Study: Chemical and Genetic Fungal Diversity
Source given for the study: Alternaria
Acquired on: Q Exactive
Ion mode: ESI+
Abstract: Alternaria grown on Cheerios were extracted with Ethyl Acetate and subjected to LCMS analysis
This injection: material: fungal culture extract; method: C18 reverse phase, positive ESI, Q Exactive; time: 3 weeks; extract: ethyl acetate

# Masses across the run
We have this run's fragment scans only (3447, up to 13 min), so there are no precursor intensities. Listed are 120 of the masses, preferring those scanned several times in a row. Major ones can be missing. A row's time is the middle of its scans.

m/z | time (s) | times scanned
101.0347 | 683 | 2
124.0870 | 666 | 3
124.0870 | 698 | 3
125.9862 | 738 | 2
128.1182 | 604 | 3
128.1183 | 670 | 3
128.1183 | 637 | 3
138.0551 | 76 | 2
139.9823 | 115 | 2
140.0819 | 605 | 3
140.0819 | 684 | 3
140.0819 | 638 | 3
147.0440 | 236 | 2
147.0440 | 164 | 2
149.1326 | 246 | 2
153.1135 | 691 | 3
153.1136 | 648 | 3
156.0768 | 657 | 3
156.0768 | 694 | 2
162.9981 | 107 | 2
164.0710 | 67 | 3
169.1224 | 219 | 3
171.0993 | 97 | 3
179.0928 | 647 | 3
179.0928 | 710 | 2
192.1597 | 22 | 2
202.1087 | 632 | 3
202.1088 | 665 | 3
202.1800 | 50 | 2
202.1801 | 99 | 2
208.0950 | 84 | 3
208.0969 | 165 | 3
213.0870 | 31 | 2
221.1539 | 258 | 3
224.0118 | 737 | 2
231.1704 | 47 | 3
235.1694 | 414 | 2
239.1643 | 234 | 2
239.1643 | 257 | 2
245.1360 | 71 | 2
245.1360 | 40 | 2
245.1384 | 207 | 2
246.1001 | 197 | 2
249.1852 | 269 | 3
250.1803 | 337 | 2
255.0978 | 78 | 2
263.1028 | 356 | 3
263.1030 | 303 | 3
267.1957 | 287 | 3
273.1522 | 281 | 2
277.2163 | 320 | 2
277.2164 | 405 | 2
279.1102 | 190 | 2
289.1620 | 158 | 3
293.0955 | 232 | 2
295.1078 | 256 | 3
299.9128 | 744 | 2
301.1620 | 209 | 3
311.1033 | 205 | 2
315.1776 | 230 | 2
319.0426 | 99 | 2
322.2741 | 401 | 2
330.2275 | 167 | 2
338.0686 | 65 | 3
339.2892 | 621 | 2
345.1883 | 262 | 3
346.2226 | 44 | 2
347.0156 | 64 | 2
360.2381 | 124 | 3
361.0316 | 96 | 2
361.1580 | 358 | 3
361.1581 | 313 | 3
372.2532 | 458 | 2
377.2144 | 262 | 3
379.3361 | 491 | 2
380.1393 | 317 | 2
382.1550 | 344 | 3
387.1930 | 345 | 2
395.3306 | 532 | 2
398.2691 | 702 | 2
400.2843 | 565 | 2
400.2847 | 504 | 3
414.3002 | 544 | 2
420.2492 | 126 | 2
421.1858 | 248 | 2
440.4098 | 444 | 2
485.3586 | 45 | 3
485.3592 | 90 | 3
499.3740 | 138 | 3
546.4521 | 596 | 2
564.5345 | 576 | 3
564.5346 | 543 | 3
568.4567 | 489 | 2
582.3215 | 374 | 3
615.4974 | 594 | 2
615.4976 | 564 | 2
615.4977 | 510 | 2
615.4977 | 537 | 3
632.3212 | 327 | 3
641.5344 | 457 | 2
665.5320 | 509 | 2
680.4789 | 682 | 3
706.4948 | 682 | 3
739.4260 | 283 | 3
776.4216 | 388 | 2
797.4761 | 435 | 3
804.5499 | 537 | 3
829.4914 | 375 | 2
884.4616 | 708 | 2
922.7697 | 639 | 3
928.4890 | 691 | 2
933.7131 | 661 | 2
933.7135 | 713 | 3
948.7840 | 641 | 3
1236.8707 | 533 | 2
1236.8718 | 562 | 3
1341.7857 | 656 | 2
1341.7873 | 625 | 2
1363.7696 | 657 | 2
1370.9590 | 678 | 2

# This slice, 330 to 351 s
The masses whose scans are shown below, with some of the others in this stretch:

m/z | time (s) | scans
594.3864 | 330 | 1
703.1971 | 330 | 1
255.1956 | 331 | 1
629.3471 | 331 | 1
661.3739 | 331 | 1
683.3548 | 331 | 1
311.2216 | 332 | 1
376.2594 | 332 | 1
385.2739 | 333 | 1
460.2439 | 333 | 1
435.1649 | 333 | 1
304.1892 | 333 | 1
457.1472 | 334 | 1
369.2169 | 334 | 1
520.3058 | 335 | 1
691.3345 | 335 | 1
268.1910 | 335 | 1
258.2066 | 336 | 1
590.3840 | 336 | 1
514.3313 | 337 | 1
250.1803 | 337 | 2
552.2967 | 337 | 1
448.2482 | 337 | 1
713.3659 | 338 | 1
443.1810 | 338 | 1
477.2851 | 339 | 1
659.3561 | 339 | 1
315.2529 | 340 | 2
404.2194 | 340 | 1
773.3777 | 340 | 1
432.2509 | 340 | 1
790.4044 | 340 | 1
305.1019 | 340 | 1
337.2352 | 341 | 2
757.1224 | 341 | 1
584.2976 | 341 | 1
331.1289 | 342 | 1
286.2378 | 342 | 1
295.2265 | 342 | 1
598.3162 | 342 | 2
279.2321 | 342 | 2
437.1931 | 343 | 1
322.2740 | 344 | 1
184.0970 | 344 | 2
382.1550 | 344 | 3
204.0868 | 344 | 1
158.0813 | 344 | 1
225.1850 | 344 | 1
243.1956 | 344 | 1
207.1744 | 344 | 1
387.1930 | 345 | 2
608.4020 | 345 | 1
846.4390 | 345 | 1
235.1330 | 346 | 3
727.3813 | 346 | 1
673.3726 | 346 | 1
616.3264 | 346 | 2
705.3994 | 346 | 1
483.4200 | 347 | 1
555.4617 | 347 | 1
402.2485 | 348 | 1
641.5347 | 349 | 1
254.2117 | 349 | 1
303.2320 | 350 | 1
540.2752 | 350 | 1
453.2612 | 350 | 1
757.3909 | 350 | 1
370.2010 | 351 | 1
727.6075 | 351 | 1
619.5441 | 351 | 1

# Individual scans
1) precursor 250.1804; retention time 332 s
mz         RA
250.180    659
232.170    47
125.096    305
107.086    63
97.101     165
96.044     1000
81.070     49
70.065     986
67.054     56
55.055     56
[M+H]+ of C15H23NO2; best candidate, uncertain: 1-(2,3-dihydro-1H-pyrrol-1-yl)-2-methyldec-8-ene-1,3-dione, CC=CCCCCC(=O)C(C)C(=O)N1C=CCC1. Confidence 0.51. Class: Organooxygen compounds.
Candidates for C15H23NO2 [M+H]+, with the chance of each:
0.51 1-(2,3-dihydro-1H-pyrrol-1-yl)-2-methyldec-8-ene-1,3-dione, CC=CCCCCC(=O)C(C)C(=O)N1C=CCC1
0.49 other
Peak assignments:
55.055: C4H7+
67.054: C5H7+
70.065: C4H8N+
81.070: C6H9+
96.044: C5H6NO+
97.101: C7H13+
107.086: C8H11+
125.096: C8H13O+
232.170: C15H22NO+ loss of H2O
250.180: C15H24NO2+ (precursor)

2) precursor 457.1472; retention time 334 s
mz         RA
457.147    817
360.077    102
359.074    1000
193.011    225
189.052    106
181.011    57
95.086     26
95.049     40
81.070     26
C22H26NaO9+; most likely C22H26O9 as [M+Na]+. No structure assigned. Confidence 0.75.
Peak assignments:
95.049: C6H7O+
181.011: C6H6NaO5+
189.052: C9H10NaO3+
193.011: C7H6NaO5+
359.074: C16H16NaO8+ loss of C6H10O
457.147: C22H26NaO9+ (precursor)

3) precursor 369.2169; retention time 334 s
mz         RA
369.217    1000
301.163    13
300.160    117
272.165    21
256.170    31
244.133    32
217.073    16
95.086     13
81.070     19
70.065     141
Tentative composition C22H29N2O3+. Confidence 0.65.
Peak assignments:
70.065: C4H8N+
81.070: C6H9+
95.086: C7H11+
217.073: C12H11NO3+•
244.133: C15H18NO2+
256.170: C17H22NO+
272.165: C17H22NO2+ loss of C5H7NO
300.160: C18H22NO3+ loss of C4H7N
369.217: C22H29N2O3+ (precursor)

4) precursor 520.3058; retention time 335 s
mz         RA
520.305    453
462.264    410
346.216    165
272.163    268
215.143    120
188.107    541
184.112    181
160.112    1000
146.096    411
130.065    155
Precursor ion composition C32H42NO5+; no structure assigned.
Peak assignments:
130.065: C9H8N+
146.096: C10H12N+
160.112: C11H14N+
184.112: C13H14N+
188.107: C12H14NO+
215.143: C15H19O+
346.216: C24H28NO+
462.264: C29H36NO4+ loss of C3H6O
520.305: C32H42NO5+ (precursor)

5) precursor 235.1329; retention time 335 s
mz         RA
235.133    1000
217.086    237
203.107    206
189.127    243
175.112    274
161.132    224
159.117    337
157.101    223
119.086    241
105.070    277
Composition C14H19O3+; not identified further. Confidence 1.00.
Peak assignments:
105.070: C8H9+
119.086: C9H11+
157.101: C12H13+ loss of C2H6O3
159.117: C12H15+ loss of C2H4O3
161.132: C12H17+ loss of C2H2O3
175.112: C12H15O+ loss of C2H4O2
189.127: C13H17O+ loss of CH2O2
203.107: C13H15O2+ loss of CH4O
235.133: C14H19O3+ (precursor)

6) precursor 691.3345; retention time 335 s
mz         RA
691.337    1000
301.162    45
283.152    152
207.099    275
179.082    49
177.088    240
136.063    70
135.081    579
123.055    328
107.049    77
By mass alone: 135.081 C9H11O+, 123.055 C6H7N2O+, 107.049 C7H7O+. Formula: undetermined. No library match.

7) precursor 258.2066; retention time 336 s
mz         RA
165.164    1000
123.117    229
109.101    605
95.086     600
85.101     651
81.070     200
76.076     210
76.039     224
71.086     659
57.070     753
C14H28NO3+; most likely C14H27NO3 as [M+H]+. No structure assigned. Confidence 0.97.
Peak assignments:
57.070: C4H9+
71.086: C5H11+
76.039: C2H6NO2+
76.076: C3H10NO+
81.070: C6H9+
85.101: C6H13+
95.086: C7H11+
109.101: C8H13+
123.117: C9H15+
165.164: C12H21+ loss of C2H7NO3

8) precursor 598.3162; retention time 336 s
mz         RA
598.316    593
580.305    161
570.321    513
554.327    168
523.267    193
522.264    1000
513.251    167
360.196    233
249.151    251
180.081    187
Precursor loses H2O to 580.305, CO to 570.321, CO2 to 554.327. Ranked ion formulas (unconfirmed): C37H44NO6+ 0.67. If C37H44NO6+: peaks explained: 580.305 C37H42NO5+, 570.321 C36H44NO5+, 554.327 C36H44NO4+, 522.264 C34H36NO4+, 360.196 C24H26NO2+, 180.081 C13H10N+. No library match.

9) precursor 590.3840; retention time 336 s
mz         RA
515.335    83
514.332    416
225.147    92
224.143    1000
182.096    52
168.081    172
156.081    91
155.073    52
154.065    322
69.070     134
Ranked ion formulas (unconfirmed): C37H52NO5+ 0.71. If C37H52NO5+: peaks explained: 514.332 C34H44NO3+, 224.143 C16H18N+, 182.096 C13H12N+, 168.081 C12H10N+, 156.081 C11H10N+, 154.065 C11H8N+, 69.070 C5H9+. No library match.

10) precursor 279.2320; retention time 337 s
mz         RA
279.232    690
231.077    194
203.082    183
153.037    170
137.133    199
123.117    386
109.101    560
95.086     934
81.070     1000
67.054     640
Composition C18H31O2+; not identified further. Confidence 1.00.
Peak assignments:
67.054: C5H7+
81.070: C6H9+
95.086: C7H11+
109.101: C8H13+
123.117: C9H15+
137.133: C10H17+
279.232: C18H31O2+ (precursor)

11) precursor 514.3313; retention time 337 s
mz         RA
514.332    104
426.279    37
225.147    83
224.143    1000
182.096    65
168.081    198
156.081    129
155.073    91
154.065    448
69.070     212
Ranked ion formulas (unconfirmed): C34H44NO3+ 0.83. Top candidate: [M+H]+ of C34H43NO3. If C34H44NO3+: peaks explained: 224.143 C16H18N+, 182.096 C13H12N+, 168.081 C12H10N+, 156.081 C11H10N+, 154.065 C11H8N+, 69.070 C5H9+. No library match.

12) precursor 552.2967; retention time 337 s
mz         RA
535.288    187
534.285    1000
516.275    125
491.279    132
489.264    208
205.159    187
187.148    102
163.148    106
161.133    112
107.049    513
Tentative composition C32H42NO7+. Another ion of the same compound would help confirm this. Confidence 0.66.
Peak assignments:
107.049: C7H7O+
161.133: C12H17+
163.148: C12H19+
187.148: C14H19+
205.159: C14H21O+
489.264: C31H37O5+ loss of CH5NO2
491.279: C31H39O5+ loss of CH3NO2
516.275: C32H38NO5+ loss of 2 H2O
534.285: C32H40NO6+ loss of H2O

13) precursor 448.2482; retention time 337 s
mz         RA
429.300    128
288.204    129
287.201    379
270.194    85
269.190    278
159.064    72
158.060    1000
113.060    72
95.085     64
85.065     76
Tentative composition C28H34NO4+. Another ion of the same compound would help confirm this. Confidence 0.71.
Peak assignments:
85.065: C5H9O+
95.085: C7H11+
113.060: C6H9O2+
158.060: C10H8NO+
269.190: C19H25O+
287.201: C19H27O2+

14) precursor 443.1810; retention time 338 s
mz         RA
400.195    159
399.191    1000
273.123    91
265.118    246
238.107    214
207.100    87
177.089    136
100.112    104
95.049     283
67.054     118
Tentative composition C23H27N2O7+. This scan alone may not settle the call. Confidence 0.79.
Peak assignments:
67.054: C5H7+
95.049: C6H7O+
100.112: C6H14N+
238.107: C12H16NO4+
265.118: C13H17N2O4+
273.123: C15H17N2O3+
399.191: C22H27N2O5+ loss of CO2

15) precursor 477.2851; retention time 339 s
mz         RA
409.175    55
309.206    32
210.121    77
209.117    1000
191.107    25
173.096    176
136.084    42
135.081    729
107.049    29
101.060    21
Likely CCCCOCCOCC(O)COc1ccc(C(C)(C)c2ccc(OCC(O)CO)cc2)cc1 (C27H40O7, [M+H]+). Confidence 0.74.
Candidates for C27H40O7 [M+H]+, with the chance of each:
0.74 CCCCOCCOCC(O)COc1ccc(C(C)(C)c2ccc(OCC(O)CO)cc2)cc1
0.26 other
Peak assignments:
135.081: C9H11O+
173.096: C12H13O+
209.117: C12H17O3+ (piece *C(C)(C)c1ccc(OCC(O)CO)cc1)

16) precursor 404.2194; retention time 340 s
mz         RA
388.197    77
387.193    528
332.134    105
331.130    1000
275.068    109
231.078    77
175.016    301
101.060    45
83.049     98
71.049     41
Likely metal adduct ion. Confidence 0.57.

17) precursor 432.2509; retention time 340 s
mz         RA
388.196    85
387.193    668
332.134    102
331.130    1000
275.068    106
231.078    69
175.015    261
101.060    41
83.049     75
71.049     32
Precursor loses C2H7N to 387.193. By mass alone: 83.049 C5H7O+. Ranked ion formulas (unconfirmed): C21H39NO6P+ 0.47. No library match.

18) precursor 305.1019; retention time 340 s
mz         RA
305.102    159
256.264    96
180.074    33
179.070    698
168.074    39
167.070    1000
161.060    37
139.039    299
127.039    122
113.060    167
C16H17O6+; most likely C16H16O6 as [M+H]+. No structure assigned. Confidence 0.99.
Candidates for C16H16O6 [M+H]+, with the chance of each:
0.44 Communol A, CC(=O)c1cc(C)c(O)c(Cc2c(O)cc(C)oc2=O)c1O
0.56 other
Peak assignments:
113.060: C6H9O2+
127.039: C6H7O3+
139.039: C7H7O3+
167.070: C9H11O3+
179.070: C10H11O3+
305.102: C16H17O6+ (precursor)

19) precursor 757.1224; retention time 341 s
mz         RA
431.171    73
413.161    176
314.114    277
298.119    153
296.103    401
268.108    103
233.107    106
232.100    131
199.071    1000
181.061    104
Level 2: Verticillin D | C32H32N6O8S4 | [M+H]+ | CC(O)C12SSC3(C(=O)N1C)C(O)C1(C45c6ccccc6NC4N4C(=O)C6(C(C)O)SSC4(C(=O)N6C)C5O)c4ccccc4NC1N3C2=O

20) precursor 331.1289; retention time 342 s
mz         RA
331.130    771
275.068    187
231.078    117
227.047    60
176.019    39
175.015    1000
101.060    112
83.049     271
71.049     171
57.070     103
Tentative composition C17H19N2O5+. Another ion of the same compound would help confirm this.

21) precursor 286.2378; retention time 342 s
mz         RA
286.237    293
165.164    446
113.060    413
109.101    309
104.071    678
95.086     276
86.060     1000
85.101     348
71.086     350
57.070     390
C16H32NO3+; most likely C16H31NO3 as [M+H]+. No structure assigned. Confidence 0.85.
Peak assignments:
57.070: C4H9+
71.086: C5H11+
85.101: C6H13+
86.060: C4H8NO+
95.086: C7H11+
104.071: C4H10NO2+
109.101: C8H13+
113.060: C6H9O2+
165.164: C12H21+
286.237: C16H32NO3+ (precursor)

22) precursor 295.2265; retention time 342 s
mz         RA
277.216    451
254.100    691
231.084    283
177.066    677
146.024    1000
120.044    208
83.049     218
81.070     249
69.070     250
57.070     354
Composition C18H31O3+; not identified further. Confidence 1.00.
Peak assignments:
57.070: C4H9+
69.070: C5H9+
81.070: C6H9+
83.049: C5H7O+
277.216: C18H29O2+ loss of H2O

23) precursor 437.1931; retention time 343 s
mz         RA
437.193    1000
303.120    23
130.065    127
Tentative composition C24H30NaO6+. Another ion of the same compound would help confirm this.

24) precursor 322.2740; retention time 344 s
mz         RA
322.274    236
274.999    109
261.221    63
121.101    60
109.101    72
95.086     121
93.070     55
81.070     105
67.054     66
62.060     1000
A weak lead: NAE 18:3, C20H35NO2, [M+H]+. Confidence 0.97.
Peak assignments:
62.060: C2H8NO+
67.054: C5H7+
81.070: C6H9+
93.070: C7H9+
95.086: C7H11+
109.101: C8H13+
121.101: C9H13+
261.221: C18H29O+ loss of C2H7NO
322.274: C20H36NO2+ (precursor)

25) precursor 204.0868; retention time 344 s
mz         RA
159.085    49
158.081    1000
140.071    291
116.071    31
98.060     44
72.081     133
C8H14NO5+; most likely C8H13NO5 as [M+H]+. No structure assigned. Confidence 0.98.
Candidates for C8H13NO5 [M+H]+, with the chance of each:
0.50 2-[(2-carboxyacetyl)amino]-3-methylbutanoic acid, CC(C)C(NC(=O)CC(=O)O)C(=O)O
0.50 other
Peak assignments:
72.081: C4H10N+
98.060: C5H8NO+
140.071: C7H10NO2+ loss of CH2O2 + H2O
158.081: C7H12NO3+ loss of CH2O2

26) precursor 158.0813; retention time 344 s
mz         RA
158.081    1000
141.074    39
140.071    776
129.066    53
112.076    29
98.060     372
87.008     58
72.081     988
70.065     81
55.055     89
Composition C7H12NO3+; not identified further. May be an in-source fragment. Confidence 0.98.
Peak assignments:
55.055: C4H7+
70.065: C4H8N+ loss of C3H4O3
72.081: C4H10N+ loss of C3H2O3
87.008: C3H3O3+ loss of C4H9N
98.060: C5H8NO+ loss of C2H4O2
140.071: C7H10NO2+ loss of H2O
158.081: C7H12NO3+ (precursor)

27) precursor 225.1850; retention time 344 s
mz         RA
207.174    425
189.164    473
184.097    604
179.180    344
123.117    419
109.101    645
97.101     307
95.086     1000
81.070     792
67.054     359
Composition C14H25O2+; not identified further. Confidence 1.00.
Peak assignments:
67.054: C5H7+
81.070: C6H9+
95.086: C7H11+
97.101: C7H13+
109.101: C8H13+
123.117: C9H15+
179.180: C13H23+ loss of CH2O2
189.164: C14H21+ loss of 2 H2O
207.174: C14H23O+ loss of H2O

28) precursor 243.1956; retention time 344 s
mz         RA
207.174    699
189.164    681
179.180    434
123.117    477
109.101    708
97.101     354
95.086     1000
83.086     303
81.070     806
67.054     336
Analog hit: Nephrosteranic acid | CCCCCCCCCCCC1OC(=O)C(C)C1C(=O)O | [M+H]+ | delta -56.0262 | -C3H4O. 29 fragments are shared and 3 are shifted. That gives C14H26O3 ([M+H]+). The formula is firmer than the structure.
Peak assignments:
67.054: C5H7+
81.070: C6H9+
83.086: C6H11+
95.086: C7H11+
97.101: C7H13+
109.101: C8H13+
123.117: C9H15+
179.180: C13H23+ loss of CH2O2 + H2O
189.164: C14H21+ loss of 3 H2O
207.174: C14H23O+ loss of 2 H2O

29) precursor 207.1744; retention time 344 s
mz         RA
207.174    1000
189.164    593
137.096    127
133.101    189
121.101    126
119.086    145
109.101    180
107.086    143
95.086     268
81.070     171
Comes out with scan 28, and together they fit one molecule, C14H26O3, as [M+H]+ there and [M+H-2H2O]+ here. The ion is then C14H23O+.
Peak assignments:
81.070: C6H9+
95.086: C7H11+
107.086: C8H11+
109.101: C8H13+ loss of C6H10O
119.086: C9H11+ loss of C5H12O
121.101: C9H13+ loss of C5H10O
133.101: C10H13+ loss of C4H10O
137.096: C9H13O+ loss of C5H10
189.164: C14H21+ loss of H2O
207.174: C14H23O+ (precursor)

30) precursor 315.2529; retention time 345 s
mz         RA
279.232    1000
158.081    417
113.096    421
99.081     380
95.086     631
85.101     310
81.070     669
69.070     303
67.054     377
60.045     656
A weak lead: FA 18:1;O2, C18H34O4, [M+H]+. Confidence 0.58.
Peak assignments:
67.054: C5H7+
69.070: C5H9+
81.070: C6H9+
85.101: C6H13+
95.086: C7H11+
99.081: C6H11O+
113.096: C7H13O+
279.232: C18H31O2+ loss of 2 H2O

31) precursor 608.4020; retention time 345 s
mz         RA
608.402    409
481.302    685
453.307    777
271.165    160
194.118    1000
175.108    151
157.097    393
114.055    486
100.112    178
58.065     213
C31H54N5O7+; most likely C31H53N5O7 as [M+H]+. No structure assigned. Confidence 1.00.
Candidates for C31H53N5O7 [M+H]+, with the chance of each:
0.07 CCC(C)C1NC(=O)C2CCCN2C(=O)C(C(C)CC)OC(=O)CCNC(=O)C(C)N(C)C(=O)C(C(C)CC)N(C)C1=O
0.06 CCC(C)C1N=C(O)C2CCCN2C(=O)C(CC(C)C)OC(=O)CCN=C(O)C(C)N(C)C(=O)C(C(C)CC)N(C)C1=O
0.87 other
Peak assignments:
58.065: C3H8N+
100.112: C6H14N+
114.055: C5H8NO2+
157.097: C7H13N2O2+
175.108: C7H15N2O3+
194.118: C11H16NO2+
271.165: C13H23N2O4+
453.307: C23H41N4O5+
481.302: C24H41N4O6+
608.402: C31H54N5O7+ (precursor)

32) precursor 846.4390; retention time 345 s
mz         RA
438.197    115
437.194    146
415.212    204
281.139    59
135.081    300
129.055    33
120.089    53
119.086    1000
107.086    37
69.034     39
By mass alone: 135.081 C9H11O+, 119.086 C9H11+. Formula: undetermined. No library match.

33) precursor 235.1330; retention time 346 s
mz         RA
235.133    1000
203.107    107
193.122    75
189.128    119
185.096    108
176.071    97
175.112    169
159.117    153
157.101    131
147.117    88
Composition C14H19O3+; not identified further. Confidence 1.00. Class: Pyrans.
Peak assignments:
147.117: C11H15+ loss of C3H4O3
157.101: C12H13+ loss of C2H6O3
159.117: C12H15+ loss of C2H4O3
175.112: C12H15O+ loss of C2H4O2
185.096: C13H13O+
189.128: C13H17O+ loss of CH2O2
193.122: C12H17O2+ loss of C2H2O
203.107: C13H15O2+ loss of CH4O
235.133: C14H19O3+ (precursor)

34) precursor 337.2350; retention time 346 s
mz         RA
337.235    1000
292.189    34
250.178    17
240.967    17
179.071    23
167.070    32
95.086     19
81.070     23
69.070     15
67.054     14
Elutes with scan 30, and together they fit one molecule, C18H34O4, as [M+H]+ there and [M+Na]+ here. The ion is then C18H34NaO4+.

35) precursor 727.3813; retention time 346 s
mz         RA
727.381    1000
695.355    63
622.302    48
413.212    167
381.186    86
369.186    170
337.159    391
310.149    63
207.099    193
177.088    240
Tentative composition C27H52N12NaO10+. Confidence 0.52.
Candidates for C27H52N12O10 [M+Na]+, with the chance of each:
0.46 COCN(COC)c1nc(N(COC)COC)nc(N(COC)CN(COC)c2nc(N(COC)COC)nc(N(COC)COC)n2)n1
0.54 other
Peak assignments:
310.149: C11H21N5NaO4+
622.302: C23H41N11NaO8+
695.355: C26H48N12NaO9+ loss of CH4O
727.381: C27H52N12NaO10+ (precursor)

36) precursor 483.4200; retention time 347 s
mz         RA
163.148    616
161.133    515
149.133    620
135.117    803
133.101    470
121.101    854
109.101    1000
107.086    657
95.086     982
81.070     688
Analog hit: Protopanaxadiol | CC(C)=CCCC(C)(O)C1CCC2(C)C1C(O)CC1C3(C)CCC(O)C(C)(C)C3CCC12C | [M+H-2H2O]+ | delta +58.0419 | +C3H6O. 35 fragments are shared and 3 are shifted. Ion formula C33H55O2+. The link is tentative.
Peak assignments:
81.070: C6H9+
95.086: C7H11+
107.086: C8H11+
109.101: C8H13+
121.101: C9H13+
133.101: C10H13+
135.117: C10H15+
149.133: C11H17+
161.133: C12H17+
163.148: C12H19+

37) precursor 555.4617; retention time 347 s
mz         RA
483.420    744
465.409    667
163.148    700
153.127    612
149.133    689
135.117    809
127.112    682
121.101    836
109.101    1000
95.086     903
Formula C33H62O6 ([M+H]+), rings plus double bonds: 3. No structure assigned.
Peak assignments:
95.086: C7H11+
109.101: C8H13+
121.101: C9H13+
127.112: C8H15O+
135.117: C10H15+
149.133: C11H17+
153.127: C10H17O+
163.148: C12H19+
465.409: C33H53O+
483.420: C33H55O2+

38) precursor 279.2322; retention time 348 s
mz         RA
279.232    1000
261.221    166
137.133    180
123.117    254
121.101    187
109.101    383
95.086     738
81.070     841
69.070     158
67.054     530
Composition C18H31O2+; not identified further. Confidence 1.00.
Peak assignments:
67.054: C5H7+
69.070: C5H9+
81.070: C6H9+
95.086: C7H11+
109.101: C8H13+
121.101: C9H13+
123.117: C9H15+
137.133: C10H17+
261.221: C18H29O+ loss of H2O
279.232: C18H31O2+ (precursor)

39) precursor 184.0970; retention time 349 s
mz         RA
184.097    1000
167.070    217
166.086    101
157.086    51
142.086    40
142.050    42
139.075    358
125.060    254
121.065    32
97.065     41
C9H14NO3+; most likely C9H13NO3 as [M+H]+. No structure assigned. Confidence 0.92.
Candidates for C9H13NO3 [M+H]+, with the chance of each:
0.15 3-Aipta, CC(=O)C1=C(O)C(C(C)C)NC1=O
0.85 other
Peak assignments:
97.065: C6H9O+ loss of C3H5NO2
121.065: C8H9O+ loss of CH5NO2
125.060: C7H9O2+ loss of C2H5NO
139.075: C8H11O2+ loss of CH3NO
142.050: C6H8NO3+ loss of C3H6
142.086: C7H12NO2+ loss of C2H2O
157.086: C8H13O3+ loss of HCN
166.086: C9H12NO2+ loss of H2O
167.070: C9H11O3+ loss of NH3
184.097: C9H14NO3+ (precursor)

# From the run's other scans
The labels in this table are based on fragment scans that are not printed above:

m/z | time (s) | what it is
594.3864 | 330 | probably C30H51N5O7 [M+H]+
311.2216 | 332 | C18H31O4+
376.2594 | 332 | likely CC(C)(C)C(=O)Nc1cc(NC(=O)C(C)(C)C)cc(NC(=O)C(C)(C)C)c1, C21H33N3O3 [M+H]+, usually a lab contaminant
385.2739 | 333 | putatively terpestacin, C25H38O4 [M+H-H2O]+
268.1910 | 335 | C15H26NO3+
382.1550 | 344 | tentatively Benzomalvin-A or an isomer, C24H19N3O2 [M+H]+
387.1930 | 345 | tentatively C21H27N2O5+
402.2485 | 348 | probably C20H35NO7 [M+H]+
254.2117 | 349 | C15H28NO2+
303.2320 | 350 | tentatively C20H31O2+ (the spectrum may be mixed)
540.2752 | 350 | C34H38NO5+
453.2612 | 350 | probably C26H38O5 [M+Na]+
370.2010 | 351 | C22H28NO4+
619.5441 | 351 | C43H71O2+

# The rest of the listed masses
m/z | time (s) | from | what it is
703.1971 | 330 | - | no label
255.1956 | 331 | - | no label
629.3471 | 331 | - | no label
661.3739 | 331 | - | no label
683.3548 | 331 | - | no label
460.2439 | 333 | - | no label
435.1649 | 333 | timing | probably [M+H]+ of the molecule that gives 457.1472 (C22H26O9)
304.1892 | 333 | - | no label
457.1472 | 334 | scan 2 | probably C22H26O9 [M+Na]+
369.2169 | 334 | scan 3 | tentatively C22H29N2O3+
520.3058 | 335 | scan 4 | C32H42NO5+
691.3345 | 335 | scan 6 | no label
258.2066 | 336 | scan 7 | probably C14H27NO3 [M+H]+
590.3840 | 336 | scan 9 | no label
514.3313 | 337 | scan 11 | no label
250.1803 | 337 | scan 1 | tentatively 1-(2,3-dihydro-1H-pyrrol-1-yl)-2-methyldec-8-ene-1,3-dione, C15H23NO2 [M+H]+
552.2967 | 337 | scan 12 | tentatively C32H42NO7+
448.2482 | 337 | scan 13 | tentatively C28H34NO4+
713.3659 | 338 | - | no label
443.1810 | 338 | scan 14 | tentatively C23H27N2O7+
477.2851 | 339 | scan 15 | likely CCCCOCCOCC(O)COc1ccc(C(C)(C)c2ccc(OCC(O)CO)cc2)cc1, C27H40O7 [M+H]+, usually a lab contaminant
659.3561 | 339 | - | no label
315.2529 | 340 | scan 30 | tentatively FA 18:1;O2, C18H34O4 [M+H]+
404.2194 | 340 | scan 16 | probably a metal adduct ion
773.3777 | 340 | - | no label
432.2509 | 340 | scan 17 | no label
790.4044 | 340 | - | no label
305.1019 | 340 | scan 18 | probably C16H16O6 [M+H]+
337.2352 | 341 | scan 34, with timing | probably [M+Na]+ of the molecule that gives 315.2529 (tentatively FA 18:1;O2)
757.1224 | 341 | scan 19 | putatively Verticillin D, C32H32N6O8S4 [M+H]+
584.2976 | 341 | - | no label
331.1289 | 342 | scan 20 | tentatively C17H19N2O5+
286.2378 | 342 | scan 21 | probably C16H31NO3 [M+H]+
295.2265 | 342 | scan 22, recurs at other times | C18H31O3+ (perhaps background, or a peak's tail)
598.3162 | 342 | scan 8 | no label
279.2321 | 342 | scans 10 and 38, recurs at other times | C18H31O2+ (perhaps background, or a peak's tail)
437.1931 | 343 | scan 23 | tentatively C24H30NaO6+
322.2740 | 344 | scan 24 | tentatively NAE 18:3, C20H35NO2 [M+H]+
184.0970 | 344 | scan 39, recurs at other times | probably C9H13NO3 [M+H]+ (perhaps background, or a peak's tail)
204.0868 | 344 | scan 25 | probably C8H13NO5 [M+H]+
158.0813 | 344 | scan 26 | C7H12NO3+
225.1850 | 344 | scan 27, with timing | probably [M+H-H2O]+ of the molecule that gives 243.1956 (C14H26O3)
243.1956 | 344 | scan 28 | probably C14H26O3 [M+H]+
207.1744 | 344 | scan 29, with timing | probably [M+H-2H2O]+ of the molecule that gives 243.1956 (C14H26O3)
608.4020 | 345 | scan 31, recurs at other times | probably C31H53N5O7 [M+H]+ (perhaps background, or a peak's tail)
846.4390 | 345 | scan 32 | no label
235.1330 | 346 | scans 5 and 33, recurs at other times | C14H19O3+ (perhaps background, or a peak's tail)
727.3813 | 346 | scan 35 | tentatively C27H52N12NaO10+
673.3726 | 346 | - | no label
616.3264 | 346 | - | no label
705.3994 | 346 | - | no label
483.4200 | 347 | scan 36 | C33H55O2+
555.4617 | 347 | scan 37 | probably C33H62O6 [M+H]+
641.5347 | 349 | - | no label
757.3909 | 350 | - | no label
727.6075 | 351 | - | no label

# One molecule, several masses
- At 334 s, 2 masses probably come from one molecule, C22H26O9: 457.1472 [M+Na]+ and 435.1649 [M+H]+.
- At 340 s, 2 masses probably come from one molecule, tentatively FA 18:1;O2 (C18H34O4): 315.2529 [M+H]+ and 337.2352 [M+Na]+.
- At 344 s, 3 masses probably come from one molecule, C14H26O3: 243.1956 [M+H]+, 225.1850 [M+H-H2O]+ and 207.1744 [M+H-2H2O]+.